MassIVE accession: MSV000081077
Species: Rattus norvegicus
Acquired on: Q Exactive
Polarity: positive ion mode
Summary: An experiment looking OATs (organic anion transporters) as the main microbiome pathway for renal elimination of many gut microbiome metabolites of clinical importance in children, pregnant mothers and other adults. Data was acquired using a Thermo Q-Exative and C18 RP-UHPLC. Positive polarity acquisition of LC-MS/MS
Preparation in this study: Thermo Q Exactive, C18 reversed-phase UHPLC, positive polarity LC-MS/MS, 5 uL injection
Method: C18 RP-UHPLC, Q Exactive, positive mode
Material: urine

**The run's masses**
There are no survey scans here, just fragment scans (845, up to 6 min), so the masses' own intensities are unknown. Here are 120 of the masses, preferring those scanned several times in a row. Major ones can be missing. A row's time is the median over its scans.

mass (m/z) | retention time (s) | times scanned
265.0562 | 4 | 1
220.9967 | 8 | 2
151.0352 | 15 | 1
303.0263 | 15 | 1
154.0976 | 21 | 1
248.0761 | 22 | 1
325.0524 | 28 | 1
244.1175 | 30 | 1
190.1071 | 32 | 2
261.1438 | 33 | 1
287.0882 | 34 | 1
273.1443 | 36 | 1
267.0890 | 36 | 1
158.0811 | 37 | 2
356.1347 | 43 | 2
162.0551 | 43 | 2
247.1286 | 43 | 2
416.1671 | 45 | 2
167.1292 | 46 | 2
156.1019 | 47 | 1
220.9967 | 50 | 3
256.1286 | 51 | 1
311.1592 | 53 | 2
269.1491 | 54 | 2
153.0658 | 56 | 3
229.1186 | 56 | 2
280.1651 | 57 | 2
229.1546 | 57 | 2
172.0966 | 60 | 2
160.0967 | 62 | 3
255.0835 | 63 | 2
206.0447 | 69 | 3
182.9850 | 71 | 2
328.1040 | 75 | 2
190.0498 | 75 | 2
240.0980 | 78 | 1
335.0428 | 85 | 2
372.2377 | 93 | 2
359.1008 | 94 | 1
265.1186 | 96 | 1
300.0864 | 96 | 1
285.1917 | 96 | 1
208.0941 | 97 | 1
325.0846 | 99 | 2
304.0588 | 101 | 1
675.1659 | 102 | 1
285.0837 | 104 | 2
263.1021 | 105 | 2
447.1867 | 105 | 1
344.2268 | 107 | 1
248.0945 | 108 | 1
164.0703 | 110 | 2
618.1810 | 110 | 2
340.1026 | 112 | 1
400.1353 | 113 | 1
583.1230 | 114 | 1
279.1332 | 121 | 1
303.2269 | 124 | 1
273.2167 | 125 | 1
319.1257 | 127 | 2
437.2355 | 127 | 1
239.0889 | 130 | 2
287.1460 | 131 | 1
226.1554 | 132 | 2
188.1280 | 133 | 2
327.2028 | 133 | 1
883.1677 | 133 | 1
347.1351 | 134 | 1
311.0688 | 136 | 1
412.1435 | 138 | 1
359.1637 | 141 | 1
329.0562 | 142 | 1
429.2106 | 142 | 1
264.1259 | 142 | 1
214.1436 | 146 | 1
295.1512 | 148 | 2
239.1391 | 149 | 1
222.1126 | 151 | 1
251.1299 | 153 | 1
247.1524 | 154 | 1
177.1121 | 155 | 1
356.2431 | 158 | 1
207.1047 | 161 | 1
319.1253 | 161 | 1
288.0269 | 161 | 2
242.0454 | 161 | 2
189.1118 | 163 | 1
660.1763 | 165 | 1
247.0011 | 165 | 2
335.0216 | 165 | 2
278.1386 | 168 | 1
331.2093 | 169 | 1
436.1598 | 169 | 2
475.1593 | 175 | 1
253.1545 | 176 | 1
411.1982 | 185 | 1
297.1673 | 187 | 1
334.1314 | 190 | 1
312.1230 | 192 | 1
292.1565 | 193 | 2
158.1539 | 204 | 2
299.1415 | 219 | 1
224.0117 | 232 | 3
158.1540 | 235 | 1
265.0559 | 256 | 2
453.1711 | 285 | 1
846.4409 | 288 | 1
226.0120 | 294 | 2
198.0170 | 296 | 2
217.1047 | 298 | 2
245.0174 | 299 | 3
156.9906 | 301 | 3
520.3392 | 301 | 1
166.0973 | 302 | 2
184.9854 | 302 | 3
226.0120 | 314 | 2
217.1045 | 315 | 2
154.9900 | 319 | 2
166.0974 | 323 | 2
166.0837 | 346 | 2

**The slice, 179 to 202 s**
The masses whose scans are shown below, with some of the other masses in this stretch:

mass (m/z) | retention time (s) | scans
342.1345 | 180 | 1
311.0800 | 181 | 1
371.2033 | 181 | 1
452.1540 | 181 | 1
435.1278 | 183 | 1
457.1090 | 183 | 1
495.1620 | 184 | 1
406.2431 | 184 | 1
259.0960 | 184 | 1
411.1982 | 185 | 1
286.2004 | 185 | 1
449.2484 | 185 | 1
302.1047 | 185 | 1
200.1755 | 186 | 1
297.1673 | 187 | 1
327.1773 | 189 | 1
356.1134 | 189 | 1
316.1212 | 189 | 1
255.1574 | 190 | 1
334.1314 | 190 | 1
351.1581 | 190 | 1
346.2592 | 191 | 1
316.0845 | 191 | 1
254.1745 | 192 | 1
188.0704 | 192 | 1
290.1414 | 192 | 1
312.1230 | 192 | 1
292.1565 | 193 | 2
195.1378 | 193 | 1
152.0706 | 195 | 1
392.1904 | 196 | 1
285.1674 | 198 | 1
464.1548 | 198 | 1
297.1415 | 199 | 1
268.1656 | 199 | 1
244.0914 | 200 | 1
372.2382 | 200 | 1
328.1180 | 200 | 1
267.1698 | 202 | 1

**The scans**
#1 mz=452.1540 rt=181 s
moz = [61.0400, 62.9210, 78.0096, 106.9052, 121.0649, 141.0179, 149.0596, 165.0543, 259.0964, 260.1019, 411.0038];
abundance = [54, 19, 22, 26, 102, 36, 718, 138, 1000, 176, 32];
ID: C21H26NO10+; most likely C21H22O10 as [M+NH4]+. No structure assigned.
Chance of each structure for C21H22O10 [M+NH4]+:
  CC(C(=O)c1ccc(OC2OC(C(=O)O)C(O)C(O)C2O)cc1O)c1ccc(O)cc1 (16%)
  O=C(CCc1ccccc1O)c1cc(O)ccc1OC1OC(C(=O)O)C(O)C(O)C1O (5%)
  O=C(CCc1ccccc1O)c1cc(OC2OC(C(=O)O)C(O)C(O)C2O)ccc1O (4%)
  other (75%)
Peak formulas, by exact mass:
  m/z 121.0649 C8H9O+
  m/z 149.0596 C9H9O2+
  m/z 165.0543 C9H9O3+
  m/z 259.0964 C15H15O4+

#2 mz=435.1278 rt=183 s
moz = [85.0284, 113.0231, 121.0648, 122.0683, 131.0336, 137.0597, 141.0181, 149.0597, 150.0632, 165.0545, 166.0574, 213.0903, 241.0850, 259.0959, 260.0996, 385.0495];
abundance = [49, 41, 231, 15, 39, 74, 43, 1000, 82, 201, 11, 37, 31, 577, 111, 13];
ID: Elutes with scan 1, and together they fit one molecule, C21H22O10, as [M+NH4]+ there and [M+H]+ here. The ion is then C21H23O10+.
Chance of each structure for C21H22O10 [M+H]+:
  CC(C(=O)c1ccc(OC2OC(C(=O)O)C(O)C(O)C2O)cc1O)c1ccc(O)cc1 (23%)
  other (77%)
Peak formulas, by exact mass:
  m/z 85.0284 C4H5O2+
  m/z 113.0231 C5H5O3+
  m/z 121.0648 C8H9O+
  m/z 137.0597 C8H9O2+
  m/z 141.0181 C6H5O4+
  m/z 149.0597 C9H9O2+
  m/z 165.0545 C9H9O3+
  m/z 259.0959 C15H15O4+

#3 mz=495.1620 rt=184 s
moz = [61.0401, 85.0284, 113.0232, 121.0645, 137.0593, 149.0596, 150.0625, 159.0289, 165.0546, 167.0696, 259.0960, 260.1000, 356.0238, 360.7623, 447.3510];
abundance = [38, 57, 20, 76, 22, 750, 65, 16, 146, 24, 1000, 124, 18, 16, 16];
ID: Fragments with one fitting formula: 121.0645 C8H9O+, 85.0284 C4H5O2+. Tentative formulas, best first: C22H27N2O11+, score 0.16. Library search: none.

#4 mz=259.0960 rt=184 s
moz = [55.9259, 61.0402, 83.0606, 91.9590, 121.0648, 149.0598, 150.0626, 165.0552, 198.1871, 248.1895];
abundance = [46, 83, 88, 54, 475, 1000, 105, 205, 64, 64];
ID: [M+H]+ of C15H14O4: O-Desmethylangolensin, CC(C(=O)c1ccc(O)cc1O)c1ccc(O)cc1. Class: Stilbenes.
Chance of each structure for C15H14O4 [M+H]+:
  O-Desmethylangolensin, CC(C(=O)c1ccc(O)cc1O)c1ccc(O)cc1 (93%)
  other (7%)
Peak formulas, by exact mass:
  m/z 121.0648 C8H9O+ from *C(C)c1ccc(O)cc1
  m/z 149.0598 C9H9O2+ from *C(=O)C(C)c1ccc(O)cc1
  m/z 165.0552 C9H9O3+ from *C(C)C(=O)c1ccc(O)cc1O

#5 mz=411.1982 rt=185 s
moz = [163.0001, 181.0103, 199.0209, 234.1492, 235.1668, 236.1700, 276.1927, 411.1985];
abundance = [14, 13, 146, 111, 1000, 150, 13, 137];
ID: C19H32NaO8+; most likely C19H32O8 as [M+Na]+. No structure assigned.
Peak formulas, by exact mass:
  m/z 199.0209 C6H8NaO6+
  m/z 235.1668 C13H24NaO2+
  m/z 411.1985 C19H32NaO8+ precursor

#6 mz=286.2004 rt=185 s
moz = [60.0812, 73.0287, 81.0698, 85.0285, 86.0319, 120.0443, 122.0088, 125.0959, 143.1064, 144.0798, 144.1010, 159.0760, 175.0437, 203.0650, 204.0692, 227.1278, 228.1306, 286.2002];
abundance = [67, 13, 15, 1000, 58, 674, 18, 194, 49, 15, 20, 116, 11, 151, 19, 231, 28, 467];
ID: Level 3: CAR 8:1 | C15H27NO4 | [M+H]+.
Peak formulas, by exact mass:
  m/z 60.0812 C3H10N+
  m/z 85.0285 C4H5O2+
  m/z 120.0443 C7H6NO+
  m/z 125.0959 C8H13O+
  m/z 143.1064 C8H15O2+
  m/z 227.1278 C12H19O4+ loss of C3H9N
  m/z 286.2002 C15H28NO4+ precursor

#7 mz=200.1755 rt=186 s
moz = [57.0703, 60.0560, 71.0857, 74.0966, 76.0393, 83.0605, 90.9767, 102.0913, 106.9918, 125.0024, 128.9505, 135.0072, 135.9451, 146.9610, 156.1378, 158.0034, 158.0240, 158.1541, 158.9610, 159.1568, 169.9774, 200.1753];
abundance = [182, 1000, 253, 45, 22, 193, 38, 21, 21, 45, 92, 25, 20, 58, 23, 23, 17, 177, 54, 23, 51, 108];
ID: C10H22N3O+; most likely C10H21N3O as [M+H]+. No structure assigned.
Chance of each structure for C10H21N3O [M+H]+:
  N-(diaminomethylidene)nonanamide, CCCCCCCCC(=O)N=C(N)N (in silico) (10%)
  other (90%)
Peak formulas, by exact mass:
  m/z 57.0703 C4H9+
  m/z 71.0857 C5H11+
  m/z 74.0966 C4H12N+
  m/z 83.0605 C4H7N2+
  m/z 158.1541 C9H20NO+ loss of CH2N2
  m/z 200.1753 C10H22N3O+ precursor

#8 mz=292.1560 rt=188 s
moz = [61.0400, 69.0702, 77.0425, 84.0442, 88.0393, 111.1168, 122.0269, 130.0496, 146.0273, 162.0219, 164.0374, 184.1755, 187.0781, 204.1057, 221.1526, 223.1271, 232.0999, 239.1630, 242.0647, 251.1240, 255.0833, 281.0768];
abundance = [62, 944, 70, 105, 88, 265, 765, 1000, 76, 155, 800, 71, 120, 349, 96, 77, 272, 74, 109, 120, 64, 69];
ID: C13H26NO4S+; most likely C13H25NO4S as [M+H]+. No structure assigned. Class: Carboxylic acids and derivatives.
Chance of each structure for C13H25NO4S [M+H]+:
  CCCCCCCC(O)SCC(NC(C)=O)C(=O)O (in silico) (9%)
  CCCCCC(CCO)SCC(NC(C)=O)C(=O)O (in silico) (3%)
  other (88%)
Peak formulas, by exact mass:
  m/z 69.0702 C5H9+
  m/z 77.0425 C3H9S+
  m/z 84.0442 C4H6NO+
  m/z 88.0393 C3H6NO2+
  m/z 111.1168 C8H15+
  m/z 122.0269 C3H8NO2S+
  m/z 130.0496 C5H8NO3+
  m/z 146.0273 C5H8NO2S+
  m/z 162.0219 C5H8NO3S+
  m/z 164.0374 C5H10NO3S+
  m/z 187.0781 C9H15O2S+
  m/z 204.1057 C9H18NO2S+ loss of C4H8O2
  m/z 232.0999 C10H18NO3S+ loss of C3H8O

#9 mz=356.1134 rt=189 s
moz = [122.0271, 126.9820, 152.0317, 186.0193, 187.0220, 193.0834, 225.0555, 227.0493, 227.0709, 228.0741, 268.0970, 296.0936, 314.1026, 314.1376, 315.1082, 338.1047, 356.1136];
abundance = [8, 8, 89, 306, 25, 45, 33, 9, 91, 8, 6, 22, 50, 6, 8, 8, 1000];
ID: C14H23NNaO6S+; most likely C14H23NO6S as [M+Na]+. No structure assigned.
Peak formulas, by exact mass:
  m/z 152.0317 C5H7NNaO3+
  m/z 193.0834 C9H14NaO3+
  m/z 225.0555 C9H14NaO3S+
  m/z 227.0709 C9H16NaO3S+
  m/z 296.0936 C12H19NNaO4S+ loss of C2H4O2
  m/z 314.1026 C12H21NNaO5S+ loss of C2H2O
  m/z 356.1136 C14H23NNaO6S+ precursor

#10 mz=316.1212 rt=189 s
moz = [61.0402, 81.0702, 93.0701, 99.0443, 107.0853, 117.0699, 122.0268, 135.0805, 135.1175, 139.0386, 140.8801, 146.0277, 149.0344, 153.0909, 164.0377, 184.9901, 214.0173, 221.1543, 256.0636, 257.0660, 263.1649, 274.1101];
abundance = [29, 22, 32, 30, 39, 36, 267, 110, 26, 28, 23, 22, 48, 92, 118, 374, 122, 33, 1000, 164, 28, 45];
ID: Best ion formula, uncertain: C14H22NO5S+. A better scan would help confirm this.
Peak formulas, by exact mass:
  m/z 122.0268 C3H8NO2S+
  m/z 135.0805 C9H11O+
  m/z 153.0909 C9H13O2+
  m/z 164.0377 C5H10NO3S+
  m/z 184.9901 C7H5O4S+
  m/z 214.0173 C8H8NO4S+
  m/z 256.0636 C11H14NO4S+ loss of C3H8O
  m/z 274.1101 C12H20NO4S+ loss of C2H2O

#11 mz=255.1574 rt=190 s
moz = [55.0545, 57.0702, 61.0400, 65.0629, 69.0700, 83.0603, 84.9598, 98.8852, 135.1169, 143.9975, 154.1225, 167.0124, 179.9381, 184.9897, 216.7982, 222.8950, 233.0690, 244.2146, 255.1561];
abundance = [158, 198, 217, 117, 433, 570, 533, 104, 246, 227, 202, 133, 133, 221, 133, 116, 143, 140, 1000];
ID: Fragments with one fitting formula: 135.1169 C10H15+, 83.0603 C4H7N2+, 69.0700 C5H9+, 57.0702 C4H9+, 55.0545 C4H7+. Formula: undetermined. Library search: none.

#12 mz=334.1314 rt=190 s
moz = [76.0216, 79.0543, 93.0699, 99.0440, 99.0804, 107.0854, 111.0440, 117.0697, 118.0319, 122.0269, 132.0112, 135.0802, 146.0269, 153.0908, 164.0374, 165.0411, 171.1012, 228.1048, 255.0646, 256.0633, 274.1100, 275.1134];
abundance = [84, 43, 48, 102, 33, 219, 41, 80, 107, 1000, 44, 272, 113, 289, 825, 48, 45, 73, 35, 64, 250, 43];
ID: Appears at about the same time as scan 9, and the two masses fit one molecule, C14H23NO6S, as [M+Na]+ there and [M+H]+ here. So this ion is probably C14H24NO6S+.
Chance of each structure for C14H23NO6S [M+H]+:
  CC(=O)NC(CSC1CC(=O)OC1CCCCCO)C(=O)O (8%)
  CCCCC(O)C1OC(=O)CC1SCC(NC(C)=O)C(=O)O (in silico) (3%)
  other (89%)
Peak formulas, by exact mass:
  m/z 76.0216 C2H6NS+
  m/z 79.0543 C6H7+
  m/z 93.0699 C7H9+
  m/z 99.0440 C5H7O2+
  m/z 107.0854 C8H11+
  m/z 111.0440 C6H7O2+
  m/z 117.0697 C9H9+
  m/z 118.0319 C4H8NOS+
  m/z 122.0269 C3H8NO2S+
  m/z 132.0112 C4H6NO2S+
  m/z 135.0802 C9H11O+
  m/z 146.0269 C5H8NO2S+
  m/z 153.0908 C9H13O2+
  m/z 164.0374 C5H10NO3S+
  m/z 171.1012 C9H15O3+
  m/z 228.1048 C11H18NO2S+
  m/z 256.0633 C11H14NO4S+
  m/z 274.1100 C12H20NO4S+ loss of C2H4O2

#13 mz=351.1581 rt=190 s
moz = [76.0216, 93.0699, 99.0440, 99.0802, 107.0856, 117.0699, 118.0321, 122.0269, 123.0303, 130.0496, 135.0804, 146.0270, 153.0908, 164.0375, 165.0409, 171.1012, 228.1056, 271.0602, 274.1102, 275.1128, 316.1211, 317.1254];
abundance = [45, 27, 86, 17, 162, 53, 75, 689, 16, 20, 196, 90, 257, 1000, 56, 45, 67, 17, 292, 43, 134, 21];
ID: Appears at about the same time as scan 9, and together they fit one molecule, C14H23NO6S, as [M+Na]+ there and [M+NH4]+ here. The ion is then C14H27N2O6S+.
Peak formulas, by exact mass:
  m/z 76.0216 C2H6NS+
  m/z 99.0440 C5H7O2+
  m/z 107.0856 C8H11+
  m/z 117.0699 C9H9+
  m/z 118.0321 C4H8NOS+
  m/z 122.0269 C3H8NO2S+
  m/z 135.0804 C9H11O+
  m/z 146.0270 C5H8NO2S+
  m/z 153.0908 C9H13O2+
  m/z 164.0375 C5H10NO3S+
  m/z 171.1012 C9H15O3+
  m/z 228.1056 C11H18NO2S+
  m/z 274.1102 C12H20NO4S+ loss of C2H7NO2
  m/z 316.1211 C14H22NO5S+ loss of H2O + NH3

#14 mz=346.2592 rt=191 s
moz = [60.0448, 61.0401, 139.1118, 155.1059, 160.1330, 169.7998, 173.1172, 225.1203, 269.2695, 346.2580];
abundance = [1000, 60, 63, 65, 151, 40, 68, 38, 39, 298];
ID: Tentative formulas, best first: C18H36NO5+, score 0.79. Assuming C18H36NO5+: assigned product ions: 173.1172 C9H17O3+, 160.1330 C8H18NO2+, 155.1059 C9H15O2+, 139.1118 C9H15O+, 60.0448 C2H6NO+. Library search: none.

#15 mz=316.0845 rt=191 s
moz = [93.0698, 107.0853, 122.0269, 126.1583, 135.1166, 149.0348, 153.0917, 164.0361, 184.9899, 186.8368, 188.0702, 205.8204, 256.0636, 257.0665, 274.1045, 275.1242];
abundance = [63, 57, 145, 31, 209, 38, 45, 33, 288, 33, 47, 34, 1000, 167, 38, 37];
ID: C13H18NO6S+; most likely C13H17NO6S as [M+H]+. No structure assigned.
Chance of each structure for C13H17NO6S [M+H]+:
  4-[(2-methoxy-2-oxoethyl)-propylsulfamoyl]benzoic acid, CCCN(CC(=O)OC)S(=O)(=O)c1ccc(C(=O)O)cc1 (16%)
  4-[2-carboxyethyl(propyl)sulfamoyl]benzoic acid, CCCN(CCC(=O)O)S(=O)(=O)c1ccc(C(=O)O)cc1 (12%)
  other (72%)
Peak formulas, by exact mass:
  m/z 93.0698 C7H9+
  m/z 107.0853 C8H11+
  m/z 122.0269 C3H8NO2S+
  m/z 135.1166 C10H15+
  m/z 153.0917 C9H13O2+
  m/z 184.9899 C7H5O4S+
  m/z 188.0702 C11H10NO2+
  m/z 256.0636 C11H14NO4S+ loss of C2H4O2

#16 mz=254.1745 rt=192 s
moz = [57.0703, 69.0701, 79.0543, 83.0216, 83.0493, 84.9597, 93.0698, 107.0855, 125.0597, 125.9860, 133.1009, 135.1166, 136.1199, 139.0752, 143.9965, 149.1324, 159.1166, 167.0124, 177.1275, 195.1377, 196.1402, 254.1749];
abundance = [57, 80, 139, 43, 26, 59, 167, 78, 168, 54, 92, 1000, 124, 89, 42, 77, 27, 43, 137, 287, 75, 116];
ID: C14H24NO3+; most likely C14H20O3 as [M+NH4]+. No structure assigned.
Peak formulas, by exact mass:
  m/z 57.0703 C4H9+
  m/z 69.0701 C5H9+
  m/z 79.0543 C6H7+
  m/z 93.0698 C7H9+
  m/z 107.0855 C8H11+
  m/z 125.0597 C7H9O2+
  m/z 133.1009 C10H13+
  m/z 135.1166 C10H15+
  m/z 139.0752 C8H11O2+
  m/z 149.1324 C11H17+
  m/z 177.1275 C12H17O+ loss of C2H7NO2
  m/z 195.1377 C12H19O2+ loss of C2H5NO
  m/z 254.1749 C14H24NO3+ precursor

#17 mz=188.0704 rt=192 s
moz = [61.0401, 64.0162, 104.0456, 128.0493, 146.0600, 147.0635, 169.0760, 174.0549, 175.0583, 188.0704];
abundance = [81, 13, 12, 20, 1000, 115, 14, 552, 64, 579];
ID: The ion is C11H10NO2+.
Peak formulas, by exact mass:
  m/z 146.0600 C9H8NO+ loss of C2H2O
  m/z 174.0549 C10H8NO2+ loss of CH2
  m/z 188.0704 C11H10NO2+ precursor

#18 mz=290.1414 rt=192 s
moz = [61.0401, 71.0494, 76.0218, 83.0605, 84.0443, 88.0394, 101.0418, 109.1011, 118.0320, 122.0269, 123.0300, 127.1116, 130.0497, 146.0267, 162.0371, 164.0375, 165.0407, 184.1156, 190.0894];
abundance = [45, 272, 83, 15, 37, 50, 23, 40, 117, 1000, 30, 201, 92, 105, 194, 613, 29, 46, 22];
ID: C13H24NO4S+; most likely C13H23NO4S as [M+H]+. No structure assigned.
Peak formulas, by exact mass:
  m/z 71.0494 C4H7O+
  m/z 76.0218 C2H6NS+
  m/z 88.0394 C3H6NO2+
  m/z 109.1011 C8H13+
  m/z 118.0320 C4H8NOS+
  m/z 122.0269 C3H8NO2S+
  m/z 127.1116 C8H15O+
  m/z 130.0497 C5H8NO3+
  m/z 146.0267 C5H8NO2S+
  m/z 164.0375 C5H10NO3S+
  m/z 184.1156 C10H18NS+

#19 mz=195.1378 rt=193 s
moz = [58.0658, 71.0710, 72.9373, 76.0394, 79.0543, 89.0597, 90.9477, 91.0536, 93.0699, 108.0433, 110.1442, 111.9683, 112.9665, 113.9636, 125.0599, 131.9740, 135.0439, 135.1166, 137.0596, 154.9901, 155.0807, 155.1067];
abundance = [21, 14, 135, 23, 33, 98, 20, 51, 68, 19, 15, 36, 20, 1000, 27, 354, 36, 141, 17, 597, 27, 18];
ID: C12H19O2+; most likely C12H18O2 as [M+H]+. No structure assigned. Some main peaks are unassigned, so the spectrum may be mixed.

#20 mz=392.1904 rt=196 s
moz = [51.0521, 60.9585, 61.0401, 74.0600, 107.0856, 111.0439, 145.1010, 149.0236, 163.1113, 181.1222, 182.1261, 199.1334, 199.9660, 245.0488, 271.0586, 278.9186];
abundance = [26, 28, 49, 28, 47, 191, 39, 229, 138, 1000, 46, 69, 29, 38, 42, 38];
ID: C17H30NO9+; most likely C17H26O9 as [M+NH4]+. No structure assigned.
Peak formulas, by exact mass:
  m/z 107.0856 C8H11+
  m/z 111.0439 C6H7O2+
  m/z 149.0236 C8H5O3+
  m/z 163.1113 C11H15O+
  m/z 181.1222 C11H17O2+
  m/z 199.1334 C11H19O3+

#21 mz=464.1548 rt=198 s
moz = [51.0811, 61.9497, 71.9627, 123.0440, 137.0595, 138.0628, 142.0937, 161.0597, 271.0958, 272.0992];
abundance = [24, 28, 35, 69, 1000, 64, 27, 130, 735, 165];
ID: C22H26NO10+; most likely C22H22O10 as [M+NH4]+. No structure assigned.
Peak formulas, by exact mass:
  m/z 123.0440 C7H7O2+
  m/z 137.0595 C8H9O2+
  m/z 161.0597 C10H9O2+
  m/z 271.0958 C16H15O4+

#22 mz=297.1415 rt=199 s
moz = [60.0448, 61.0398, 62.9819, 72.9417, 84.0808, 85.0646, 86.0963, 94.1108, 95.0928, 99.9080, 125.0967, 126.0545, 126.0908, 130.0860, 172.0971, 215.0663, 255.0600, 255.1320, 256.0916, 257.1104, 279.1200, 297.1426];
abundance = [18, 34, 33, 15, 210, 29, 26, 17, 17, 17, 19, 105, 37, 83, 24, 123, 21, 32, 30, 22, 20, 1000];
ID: Mass differences fit C2H2O to 255.1320. Fragments with one fitting formula: 172.0971 C8H14NO3+, 130.0860 C6H12NO2+, 86.0963 C5H12N+, 85.0646 C5H9O+, 84.0808 C5H10N+, 60.0448 C2H6NO+. Commonly read as 84.0808 (lysine or pipecolate immonium), though other structures fit. Formula: undetermined. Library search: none.

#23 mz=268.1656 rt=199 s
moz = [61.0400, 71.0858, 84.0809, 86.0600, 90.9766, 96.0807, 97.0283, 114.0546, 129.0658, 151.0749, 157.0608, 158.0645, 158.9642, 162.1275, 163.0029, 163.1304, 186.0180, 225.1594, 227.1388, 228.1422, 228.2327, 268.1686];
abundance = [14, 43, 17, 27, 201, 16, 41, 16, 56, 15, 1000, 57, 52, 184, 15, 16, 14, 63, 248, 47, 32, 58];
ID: Fragments with one fitting formula: 162.1275 C11H16N+, 157.0608 C6H9N2O3+, 129.0658 C5H9N2O2+. Tentative formulas, best first: C13H22N3O3+, score 0.43. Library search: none.

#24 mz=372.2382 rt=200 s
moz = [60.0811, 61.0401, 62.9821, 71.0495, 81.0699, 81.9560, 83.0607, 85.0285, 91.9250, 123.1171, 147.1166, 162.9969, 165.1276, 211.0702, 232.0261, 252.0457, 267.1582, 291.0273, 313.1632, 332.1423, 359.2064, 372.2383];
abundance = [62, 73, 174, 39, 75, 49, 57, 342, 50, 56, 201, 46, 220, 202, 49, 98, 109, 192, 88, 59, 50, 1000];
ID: acylcarnitine; CAR 12:2;O2; C19H33NO6; [M+H]+.
Peak formulas, by exact mass:
  m/z 60.0811 C3H10N+
  m/z 71.0495 C4H7O+
  m/z 81.0699 C6H9+
  m/z 85.0285 C4H5O2+
  m/z 123.1171 C9H15+
  m/z 147.1166 C11H15+
  m/z 165.1276 C11H17O+
  m/z 267.1582 C15H23O4+
  m/z 313.1632 C16H25O6+ loss of C3H9N
  m/z 372.2383 C19H34NO6+ precursor

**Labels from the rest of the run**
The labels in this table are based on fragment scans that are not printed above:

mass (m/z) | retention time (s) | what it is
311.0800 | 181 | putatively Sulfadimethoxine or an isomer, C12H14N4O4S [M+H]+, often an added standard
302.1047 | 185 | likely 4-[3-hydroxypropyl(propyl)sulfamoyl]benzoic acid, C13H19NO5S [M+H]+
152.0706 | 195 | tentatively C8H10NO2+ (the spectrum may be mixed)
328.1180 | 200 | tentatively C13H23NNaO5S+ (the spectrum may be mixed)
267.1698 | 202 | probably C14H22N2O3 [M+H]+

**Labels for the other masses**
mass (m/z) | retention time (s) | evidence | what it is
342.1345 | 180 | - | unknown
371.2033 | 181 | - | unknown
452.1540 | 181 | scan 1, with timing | probably [M+NH4]+ of the molecule that gives 435.1278 (C21H22O10)
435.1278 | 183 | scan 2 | probably C21H22O10 [M+H]+
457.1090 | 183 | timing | probably [M+Na]+ of the molecule that gives 435.1278 (C21H22O10)
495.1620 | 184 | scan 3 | unknown
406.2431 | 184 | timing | probably [M+NH4]+ of the molecule that gives 411.1982 (C19H32O8)
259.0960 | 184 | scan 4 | O-Desmethylangolensin, C15H14O4 [M+H]+
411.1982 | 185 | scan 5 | probably C19H32O8 [M+Na]+
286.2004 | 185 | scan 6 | CAR 8:1, C15H27NO4 [M+H]+
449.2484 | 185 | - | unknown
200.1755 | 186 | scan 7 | probably C10H21N3O [M+H]+
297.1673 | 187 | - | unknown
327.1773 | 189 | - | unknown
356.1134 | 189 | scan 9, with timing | probably [M+Na]+ of the molecule that gives 334.1314 (C14H23NO6S)
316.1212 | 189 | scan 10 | tentatively C14H22NO5S+
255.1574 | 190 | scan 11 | unknown
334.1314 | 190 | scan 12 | probably C14H23NO6S [M+H]+
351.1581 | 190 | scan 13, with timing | probably [M+NH4]+ of the molecule that gives 334.1314 (C14H23NO6S)
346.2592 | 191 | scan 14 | unknown
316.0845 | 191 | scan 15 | probably C13H17NO6S [M+H]+
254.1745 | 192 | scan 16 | probably C14H20O3 [M+NH4]+
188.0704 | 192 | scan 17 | C11H10NO2+
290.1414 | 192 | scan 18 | probably C13H23NO4S [M+H]+
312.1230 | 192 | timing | probably [M+Na]+ of the molecule that gives 290.1414 (C13H23NO4S)
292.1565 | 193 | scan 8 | probably C13H25NO4S [M+H]+
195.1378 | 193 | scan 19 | probably C12H18O2 [M+H]+ (the spectrum may be mixed)
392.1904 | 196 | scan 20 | probably C17H26O9 [M+NH4]+
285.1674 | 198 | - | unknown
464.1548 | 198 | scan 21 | probably C22H22O10 [M+NH4]+
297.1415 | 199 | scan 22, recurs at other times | unknown (perhaps background, or a peak's tail)
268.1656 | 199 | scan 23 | unknown
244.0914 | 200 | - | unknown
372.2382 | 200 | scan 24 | CAR 12:2;O2, C19H33NO6 [M+H]+

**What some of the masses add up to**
- At 183 s, 3 masses probably come from one molecule, C21H22O10: 435.1278 [M+H]+, 457.1090 [M+Na]+ and 452.1540 [M+NH4]+.
- At 185 s, 2 masses probably come from one molecule, C19H32O8: 411.1982 [M+Na]+ and 406.2431 [M+NH4]+.
- At 190 s, 3 masses probably come from one molecule, C14H23NO6S: 334.1314 [M+H]+, 356.1134 [M+Na]+ and 351.1581 [M+NH4]+.
- At 192 s, 2 masses probably come from one molecule, C13H23NO4S: 290.1414 [M+H]+ and 312.1230 [M+Na]+.